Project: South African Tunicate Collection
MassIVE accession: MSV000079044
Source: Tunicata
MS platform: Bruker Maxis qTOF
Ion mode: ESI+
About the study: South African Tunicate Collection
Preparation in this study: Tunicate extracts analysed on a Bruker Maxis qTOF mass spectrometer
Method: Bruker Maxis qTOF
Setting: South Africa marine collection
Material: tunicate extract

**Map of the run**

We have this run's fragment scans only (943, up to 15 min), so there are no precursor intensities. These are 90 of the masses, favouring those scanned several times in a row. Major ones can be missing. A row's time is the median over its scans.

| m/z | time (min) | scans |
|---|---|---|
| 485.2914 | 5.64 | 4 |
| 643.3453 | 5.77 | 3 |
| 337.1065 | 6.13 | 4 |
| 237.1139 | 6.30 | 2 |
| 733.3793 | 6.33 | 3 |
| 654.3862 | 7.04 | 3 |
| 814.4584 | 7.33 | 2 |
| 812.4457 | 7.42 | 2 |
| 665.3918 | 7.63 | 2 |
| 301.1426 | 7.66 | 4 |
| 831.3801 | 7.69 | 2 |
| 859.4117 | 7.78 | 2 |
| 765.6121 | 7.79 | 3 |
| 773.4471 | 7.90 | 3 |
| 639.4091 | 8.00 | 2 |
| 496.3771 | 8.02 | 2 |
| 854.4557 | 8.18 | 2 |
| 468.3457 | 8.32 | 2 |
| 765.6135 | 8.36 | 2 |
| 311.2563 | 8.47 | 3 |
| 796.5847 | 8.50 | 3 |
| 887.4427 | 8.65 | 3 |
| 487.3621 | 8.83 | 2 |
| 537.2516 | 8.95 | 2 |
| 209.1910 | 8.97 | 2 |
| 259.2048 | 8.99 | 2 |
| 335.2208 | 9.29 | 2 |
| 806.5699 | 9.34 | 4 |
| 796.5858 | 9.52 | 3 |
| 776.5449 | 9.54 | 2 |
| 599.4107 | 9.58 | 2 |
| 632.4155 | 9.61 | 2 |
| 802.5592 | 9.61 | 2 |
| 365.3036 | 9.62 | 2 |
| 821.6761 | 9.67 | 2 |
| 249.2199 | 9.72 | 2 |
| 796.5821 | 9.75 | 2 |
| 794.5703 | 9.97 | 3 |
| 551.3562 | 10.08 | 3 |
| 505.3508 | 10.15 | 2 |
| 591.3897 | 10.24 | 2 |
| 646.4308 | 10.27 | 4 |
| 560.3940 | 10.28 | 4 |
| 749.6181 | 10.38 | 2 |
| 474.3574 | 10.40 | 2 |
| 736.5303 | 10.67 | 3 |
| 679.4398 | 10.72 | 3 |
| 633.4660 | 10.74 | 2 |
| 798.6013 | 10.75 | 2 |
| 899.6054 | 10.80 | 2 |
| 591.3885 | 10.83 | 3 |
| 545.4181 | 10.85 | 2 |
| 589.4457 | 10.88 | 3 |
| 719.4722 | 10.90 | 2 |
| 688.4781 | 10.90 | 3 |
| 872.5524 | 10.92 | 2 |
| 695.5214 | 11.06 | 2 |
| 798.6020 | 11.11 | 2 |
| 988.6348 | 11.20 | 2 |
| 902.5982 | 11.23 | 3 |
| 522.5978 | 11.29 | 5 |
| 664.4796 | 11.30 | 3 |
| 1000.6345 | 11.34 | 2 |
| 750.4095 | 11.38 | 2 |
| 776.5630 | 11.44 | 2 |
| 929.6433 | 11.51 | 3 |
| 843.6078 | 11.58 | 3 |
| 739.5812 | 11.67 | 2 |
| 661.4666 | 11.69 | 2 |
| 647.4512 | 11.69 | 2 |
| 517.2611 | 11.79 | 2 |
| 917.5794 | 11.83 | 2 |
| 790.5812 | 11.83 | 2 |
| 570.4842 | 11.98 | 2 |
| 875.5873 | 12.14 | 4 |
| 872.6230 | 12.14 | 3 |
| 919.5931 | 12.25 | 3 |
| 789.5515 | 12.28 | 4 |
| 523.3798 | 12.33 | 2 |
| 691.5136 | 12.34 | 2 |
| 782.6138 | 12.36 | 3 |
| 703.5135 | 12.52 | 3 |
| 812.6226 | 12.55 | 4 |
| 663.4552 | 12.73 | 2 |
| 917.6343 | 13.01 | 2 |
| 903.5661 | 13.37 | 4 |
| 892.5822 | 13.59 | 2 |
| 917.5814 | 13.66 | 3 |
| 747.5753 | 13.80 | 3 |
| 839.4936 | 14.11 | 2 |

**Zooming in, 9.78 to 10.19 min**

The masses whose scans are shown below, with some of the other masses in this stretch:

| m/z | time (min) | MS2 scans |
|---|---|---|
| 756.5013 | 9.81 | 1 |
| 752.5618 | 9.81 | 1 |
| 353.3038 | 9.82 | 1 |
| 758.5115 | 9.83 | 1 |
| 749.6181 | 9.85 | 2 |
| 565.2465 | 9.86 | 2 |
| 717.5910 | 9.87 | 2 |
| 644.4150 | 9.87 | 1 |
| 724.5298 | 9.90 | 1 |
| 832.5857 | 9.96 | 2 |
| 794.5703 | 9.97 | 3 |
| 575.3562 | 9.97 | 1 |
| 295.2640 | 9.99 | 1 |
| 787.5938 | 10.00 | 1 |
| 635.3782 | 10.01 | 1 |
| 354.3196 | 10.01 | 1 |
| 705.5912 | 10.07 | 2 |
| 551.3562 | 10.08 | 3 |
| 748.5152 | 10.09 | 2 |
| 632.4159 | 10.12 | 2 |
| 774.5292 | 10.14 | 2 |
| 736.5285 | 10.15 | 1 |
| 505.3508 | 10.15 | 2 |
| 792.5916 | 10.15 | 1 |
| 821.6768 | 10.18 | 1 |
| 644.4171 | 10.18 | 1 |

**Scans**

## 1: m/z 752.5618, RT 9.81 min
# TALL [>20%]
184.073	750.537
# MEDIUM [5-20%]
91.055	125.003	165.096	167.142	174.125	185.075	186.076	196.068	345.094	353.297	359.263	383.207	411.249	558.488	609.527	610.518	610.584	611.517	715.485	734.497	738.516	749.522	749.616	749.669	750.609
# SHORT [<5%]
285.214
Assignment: The ion is best explained as C43H79NO7P+.
Assigned peaks:
91.055 C7H7+
167.142 C11H19O+
184.073 C5H15NO4P+
558.488 C36H64NO3+
611.517 C37H72O4P+

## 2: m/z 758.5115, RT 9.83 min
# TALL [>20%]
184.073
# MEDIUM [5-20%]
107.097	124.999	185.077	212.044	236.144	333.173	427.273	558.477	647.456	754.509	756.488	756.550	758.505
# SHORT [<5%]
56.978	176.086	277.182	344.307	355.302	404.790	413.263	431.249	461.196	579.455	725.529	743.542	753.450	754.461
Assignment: Probably PC 36:7, C44H74NO8P, as [M+H-H2O]+. (p = 0.74).
Assigned peaks:
184.073 C5H15NO4P+
236.144 C17H18N+
277.182 C17H25O3+
355.302 C25H39O+
758.505 precursor

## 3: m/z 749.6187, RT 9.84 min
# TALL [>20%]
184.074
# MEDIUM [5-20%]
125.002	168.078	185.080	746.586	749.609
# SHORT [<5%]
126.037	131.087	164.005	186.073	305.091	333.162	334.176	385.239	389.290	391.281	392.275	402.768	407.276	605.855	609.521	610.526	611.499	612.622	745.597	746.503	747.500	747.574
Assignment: A weak lead: PC O-33:1, C41H82NO7P, [M+NH4]+. (p = 0.57).
Assigned peaks:
168.078 C5H15NO3P+
184.074 C5H15NO4P+
185.080 C9H13O4+
609.521 C34H74O6P+
749.609 precursor

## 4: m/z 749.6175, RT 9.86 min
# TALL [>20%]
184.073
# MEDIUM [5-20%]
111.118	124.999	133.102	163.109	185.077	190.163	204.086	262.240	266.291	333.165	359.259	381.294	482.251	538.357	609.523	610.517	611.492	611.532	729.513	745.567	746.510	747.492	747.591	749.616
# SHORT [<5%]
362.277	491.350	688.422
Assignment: Probably PC O-33:1, C41H82NO7P, as [M+NH4]+. (p = 0.74).
Assigned peaks:
111.118 C8H15+
133.102 C10H13+
163.109 C6H15N2O3+
184.073 C5H15NO4P+
262.240 C14H32NO3+
491.350 C26H52O6P+
609.523 C34H74O6P+
610.517 C33H73NO6P+
749.616 precursor

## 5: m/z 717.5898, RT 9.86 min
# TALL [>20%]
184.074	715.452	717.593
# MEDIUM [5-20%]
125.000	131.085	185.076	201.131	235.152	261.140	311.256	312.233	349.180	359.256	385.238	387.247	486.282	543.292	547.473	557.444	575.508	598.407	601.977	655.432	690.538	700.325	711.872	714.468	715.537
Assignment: Fragments are those of a sphingomyelin. Mass fits SM 35:1;O2, C40H81N2O6P, as [M+H]+.
Assigned peaks:
131.085 C10H11+
184.074 C5H15NO4P+
557.444 C31H62N2O4P+
717.593 precursor

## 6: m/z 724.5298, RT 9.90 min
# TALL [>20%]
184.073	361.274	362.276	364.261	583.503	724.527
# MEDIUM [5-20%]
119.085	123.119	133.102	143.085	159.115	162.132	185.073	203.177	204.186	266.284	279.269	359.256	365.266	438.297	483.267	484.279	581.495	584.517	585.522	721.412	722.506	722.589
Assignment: Composition C41H75NO7P+; not identified further. (p = 0.99).
Assigned peaks:
119.085 C9H11+
133.102 C10H13+
143.085 C11H11+
184.073 C5H15NO4P+
266.284 C18H36N+
279.269 C19H35O+
359.256 C23H35O3+
361.274 C23H37O3+
364.261 C18H39NO4P+
438.297 C21H45NO6P+
484.279 C25H43NO6P+
584.517 C35H71NO3P+
724.527 precursor

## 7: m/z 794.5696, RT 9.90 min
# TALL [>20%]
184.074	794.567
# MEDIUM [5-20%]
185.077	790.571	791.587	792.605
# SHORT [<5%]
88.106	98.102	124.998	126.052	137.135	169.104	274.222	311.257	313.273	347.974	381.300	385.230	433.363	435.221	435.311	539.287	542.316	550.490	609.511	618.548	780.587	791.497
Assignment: Composition C45H81NO8P+; not identified further. (p = 0.99).
Assigned peaks:
184.074 C5H15NO4P+
311.257 C19H35O3+
794.567 precursor

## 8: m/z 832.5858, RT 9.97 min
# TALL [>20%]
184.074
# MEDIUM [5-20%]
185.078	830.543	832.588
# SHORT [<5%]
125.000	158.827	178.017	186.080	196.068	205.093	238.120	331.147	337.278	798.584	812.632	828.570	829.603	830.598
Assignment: Level 3: PC 40:7 | C48H82NO8P | [M+H]+.
Assigned peaks:
125.000 C2H6O4P+
184.074 C5H15NO4P+
832.588 precursor

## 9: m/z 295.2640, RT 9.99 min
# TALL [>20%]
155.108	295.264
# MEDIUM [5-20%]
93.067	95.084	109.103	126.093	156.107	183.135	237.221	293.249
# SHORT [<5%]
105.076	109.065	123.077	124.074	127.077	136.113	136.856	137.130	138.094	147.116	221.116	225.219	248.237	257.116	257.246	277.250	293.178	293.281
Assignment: Best ion formula, uncertain: C19H35O2+. (p = 0.85).
Ranked candidates for C19H34O2 [M+H]+:
Sterculic acid, CCCCCCCCC1=C(CCCCCCCC(=O)O)C1: 6%
5-methyl-3-tetradecylideneoxolan-2-one, CCCCCCCCCCCCCC=C1CC(C)OC1=O: 5%
2-methyl-4-tetradecyl-2H-furan-5-one, CCCCCCCCCCCCCCC1=CC(C)OC1=O: 3%
other: 86%
Assigned peaks:
109.065 C7H9O+
109.103 C8H13+
127.077 C7H11O2+
147.116 C11H15+
155.108 C9H15O2+
237.221 C16H29O+
257.246 C16H33O2+
295.264 precursor

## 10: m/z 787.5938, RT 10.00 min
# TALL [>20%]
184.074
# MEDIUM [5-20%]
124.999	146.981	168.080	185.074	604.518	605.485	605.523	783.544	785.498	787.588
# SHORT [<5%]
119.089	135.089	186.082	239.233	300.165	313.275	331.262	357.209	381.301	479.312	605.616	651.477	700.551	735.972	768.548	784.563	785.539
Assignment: Best ion formula, uncertain: C43H84N2O8P+.
Assigned peaks:
124.999 C4HN2O3+
184.074 C5H15NO4P+
479.312 C24H48O7P+
651.477 C33H68N2O8P+
787.588 precursor

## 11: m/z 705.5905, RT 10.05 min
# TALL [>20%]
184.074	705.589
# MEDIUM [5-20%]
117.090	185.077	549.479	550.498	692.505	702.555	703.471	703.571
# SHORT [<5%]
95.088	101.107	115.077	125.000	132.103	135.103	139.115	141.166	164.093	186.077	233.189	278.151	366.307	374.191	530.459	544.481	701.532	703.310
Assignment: SM 34:0;O2, C39H81N2O6P, [M+H]+; sphingomyelin by its class-specific fragments. Sum composition; the individual chains are not resolved.
Assigned peaks:
101.107 C5H13N2+
115.077 C6H11O2+
132.103 C6H14NO2+
184.074 C5H15NO4P+
549.479 C30H66N2O4P+
550.498 C31H69NO4P+
705.589 precursor

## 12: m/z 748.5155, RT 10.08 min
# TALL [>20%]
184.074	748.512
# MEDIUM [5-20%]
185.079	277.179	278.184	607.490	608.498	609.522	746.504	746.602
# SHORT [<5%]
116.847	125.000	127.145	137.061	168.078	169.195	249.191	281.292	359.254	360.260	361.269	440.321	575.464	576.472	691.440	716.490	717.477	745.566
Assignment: Best ion formula, uncertain: C39H75NO10P+. (p = 0.62).
Assigned peaks:
125.000 C2H6O4P+
137.061 C8H9O2+
184.074 C5H15NO4P+
277.179 C17H25O3+
608.498 C33H71NO6P+
748.512 precursor

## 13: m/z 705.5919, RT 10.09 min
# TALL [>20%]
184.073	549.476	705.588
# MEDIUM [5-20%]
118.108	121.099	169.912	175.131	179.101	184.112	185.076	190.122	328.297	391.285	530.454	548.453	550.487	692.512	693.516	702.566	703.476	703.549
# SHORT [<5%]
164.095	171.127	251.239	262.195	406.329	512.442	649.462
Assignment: SM 34:0;O2, C39H81N2O6P, [M+H]+; sphingomyelin by its class-specific fragments.
Assigned peaks:
121.099 C4H13N2O2+
184.073 C5H15NO4P+
184.112 C13H14N+
190.122 C12H16NO+
251.239 C17H31O+
549.476 C30H66N2O4P+
705.588 precursor

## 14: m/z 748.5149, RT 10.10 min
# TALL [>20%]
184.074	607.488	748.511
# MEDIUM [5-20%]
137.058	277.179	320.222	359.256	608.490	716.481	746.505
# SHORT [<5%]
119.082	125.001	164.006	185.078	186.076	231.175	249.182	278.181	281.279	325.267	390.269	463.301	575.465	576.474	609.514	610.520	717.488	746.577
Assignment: Best ion formula, uncertain: C39H75NO10P+. (p = 0.62).
Assigned peaks:
184.074 C5H15NO4P+
231.175 C16H23O+
277.179 C17H25O3+
320.222 C19H30NO3+
359.256 C23H35O3+
575.465 C36H63O5+
607.488 C37H68O4P+
609.514 C37H69O6+
748.511 precursor

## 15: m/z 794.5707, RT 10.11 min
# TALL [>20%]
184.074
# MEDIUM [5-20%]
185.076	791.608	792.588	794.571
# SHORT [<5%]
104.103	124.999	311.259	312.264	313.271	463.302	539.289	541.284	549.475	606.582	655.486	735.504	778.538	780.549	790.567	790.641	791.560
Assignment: Best ion formula, uncertain: C45H81NO8P+.
Assigned peaks:
124.999 C2H6O4P+
184.074 C5H15NO4P+
794.571 precursor

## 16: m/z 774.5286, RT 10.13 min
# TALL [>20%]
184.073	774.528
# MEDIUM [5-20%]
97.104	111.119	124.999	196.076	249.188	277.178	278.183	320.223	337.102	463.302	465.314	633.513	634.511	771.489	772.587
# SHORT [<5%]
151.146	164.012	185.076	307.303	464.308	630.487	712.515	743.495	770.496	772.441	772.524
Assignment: Best ion formula, uncertain: C41H77NO10P+. (p = 0.81). Class: Glycerophospholipids.
Assigned peaks:
124.999 C2H6O4P+
164.012 C4H7NO4P+
184.073 C5H15NO4P+
196.076 C13H10NO+
277.178 C17H25O3+
320.223 C19H30NO3+
465.314 C27H46O4P+
633.513 C39H69O6+
774.528 precursor

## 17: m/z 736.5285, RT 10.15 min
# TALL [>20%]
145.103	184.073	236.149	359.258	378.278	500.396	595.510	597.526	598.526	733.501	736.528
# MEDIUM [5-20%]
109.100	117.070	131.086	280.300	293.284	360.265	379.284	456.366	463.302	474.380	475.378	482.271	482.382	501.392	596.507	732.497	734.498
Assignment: Composition C42H75NO7P+; not identified further. (p = 0.96). Class: Glycerophospholipids.
Assigned peaks:
117.070 C9H9+
131.086 C10H11+
145.103 C11H13+
184.073 C5H15NO4P+
280.300 C19H38N+
293.284 C20H37O+
359.258 C23H35O3+
360.265 C19H39NO3P+
475.378 C30H51O4+
482.271 C25H41NO6P+
501.392 C32H53O4+
595.510 C40H67O3+
597.526 C40H69O3+
736.528 precursor

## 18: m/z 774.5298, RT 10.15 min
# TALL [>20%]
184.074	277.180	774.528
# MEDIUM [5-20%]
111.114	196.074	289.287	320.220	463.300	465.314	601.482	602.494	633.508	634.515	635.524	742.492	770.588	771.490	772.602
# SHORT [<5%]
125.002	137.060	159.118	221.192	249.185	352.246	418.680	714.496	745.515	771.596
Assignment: Best ion formula, uncertain: C41H77NO10P+. (p = 0.74).
Assigned peaks:
137.060 C8H9O2+
159.118 C12H15+
184.074 C5H15NO4P+
196.074 C6H15NO4P+
221.192 C15H25O+
249.185 C16H25O2+
277.180 C17H25O3+
465.314 C27H46O4P+
601.482 C38H65O5+
602.494 C34H69NO5P+
633.508 C39H69O6+
634.515 C35H73NO6P+
635.524 C39H71O6+
774.528 precursor

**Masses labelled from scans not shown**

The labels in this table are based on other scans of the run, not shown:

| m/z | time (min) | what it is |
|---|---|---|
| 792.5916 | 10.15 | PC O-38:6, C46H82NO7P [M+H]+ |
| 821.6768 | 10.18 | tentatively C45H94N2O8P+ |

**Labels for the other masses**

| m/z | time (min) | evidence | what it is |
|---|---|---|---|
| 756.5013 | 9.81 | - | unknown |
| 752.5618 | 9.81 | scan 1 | C43H79NO7P+ |
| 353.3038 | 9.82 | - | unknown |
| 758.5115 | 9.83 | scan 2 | likely PC 36:7, C44H74NO8P [M+H-H2O]+ |
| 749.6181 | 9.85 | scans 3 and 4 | likely PC O-33:1, C41H82NO7P [M+NH4]+ |
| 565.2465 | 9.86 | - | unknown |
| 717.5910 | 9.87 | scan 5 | SM 35:1;O2, C40H81N2O6P [M+H]+ |
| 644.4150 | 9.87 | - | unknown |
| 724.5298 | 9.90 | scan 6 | C41H75NO7P+ |
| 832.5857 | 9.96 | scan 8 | PC 40:7, C48H82NO8P [M+H]+ |
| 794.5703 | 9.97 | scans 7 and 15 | C45H81NO8P+ |
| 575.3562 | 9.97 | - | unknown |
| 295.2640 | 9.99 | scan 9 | tentatively C19H35O2+ |
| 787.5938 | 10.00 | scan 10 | tentatively C43H84N2O8P+ |
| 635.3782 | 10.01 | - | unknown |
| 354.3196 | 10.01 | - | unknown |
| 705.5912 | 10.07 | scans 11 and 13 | SM 34:0;O2, C39H81N2O6P [M+H]+ |
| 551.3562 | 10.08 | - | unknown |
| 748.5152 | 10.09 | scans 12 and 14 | tentatively C39H75NO10P+ |
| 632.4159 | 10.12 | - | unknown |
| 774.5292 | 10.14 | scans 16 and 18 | tentatively C41H77NO10P+ |
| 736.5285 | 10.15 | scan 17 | C42H75NO7P+ |
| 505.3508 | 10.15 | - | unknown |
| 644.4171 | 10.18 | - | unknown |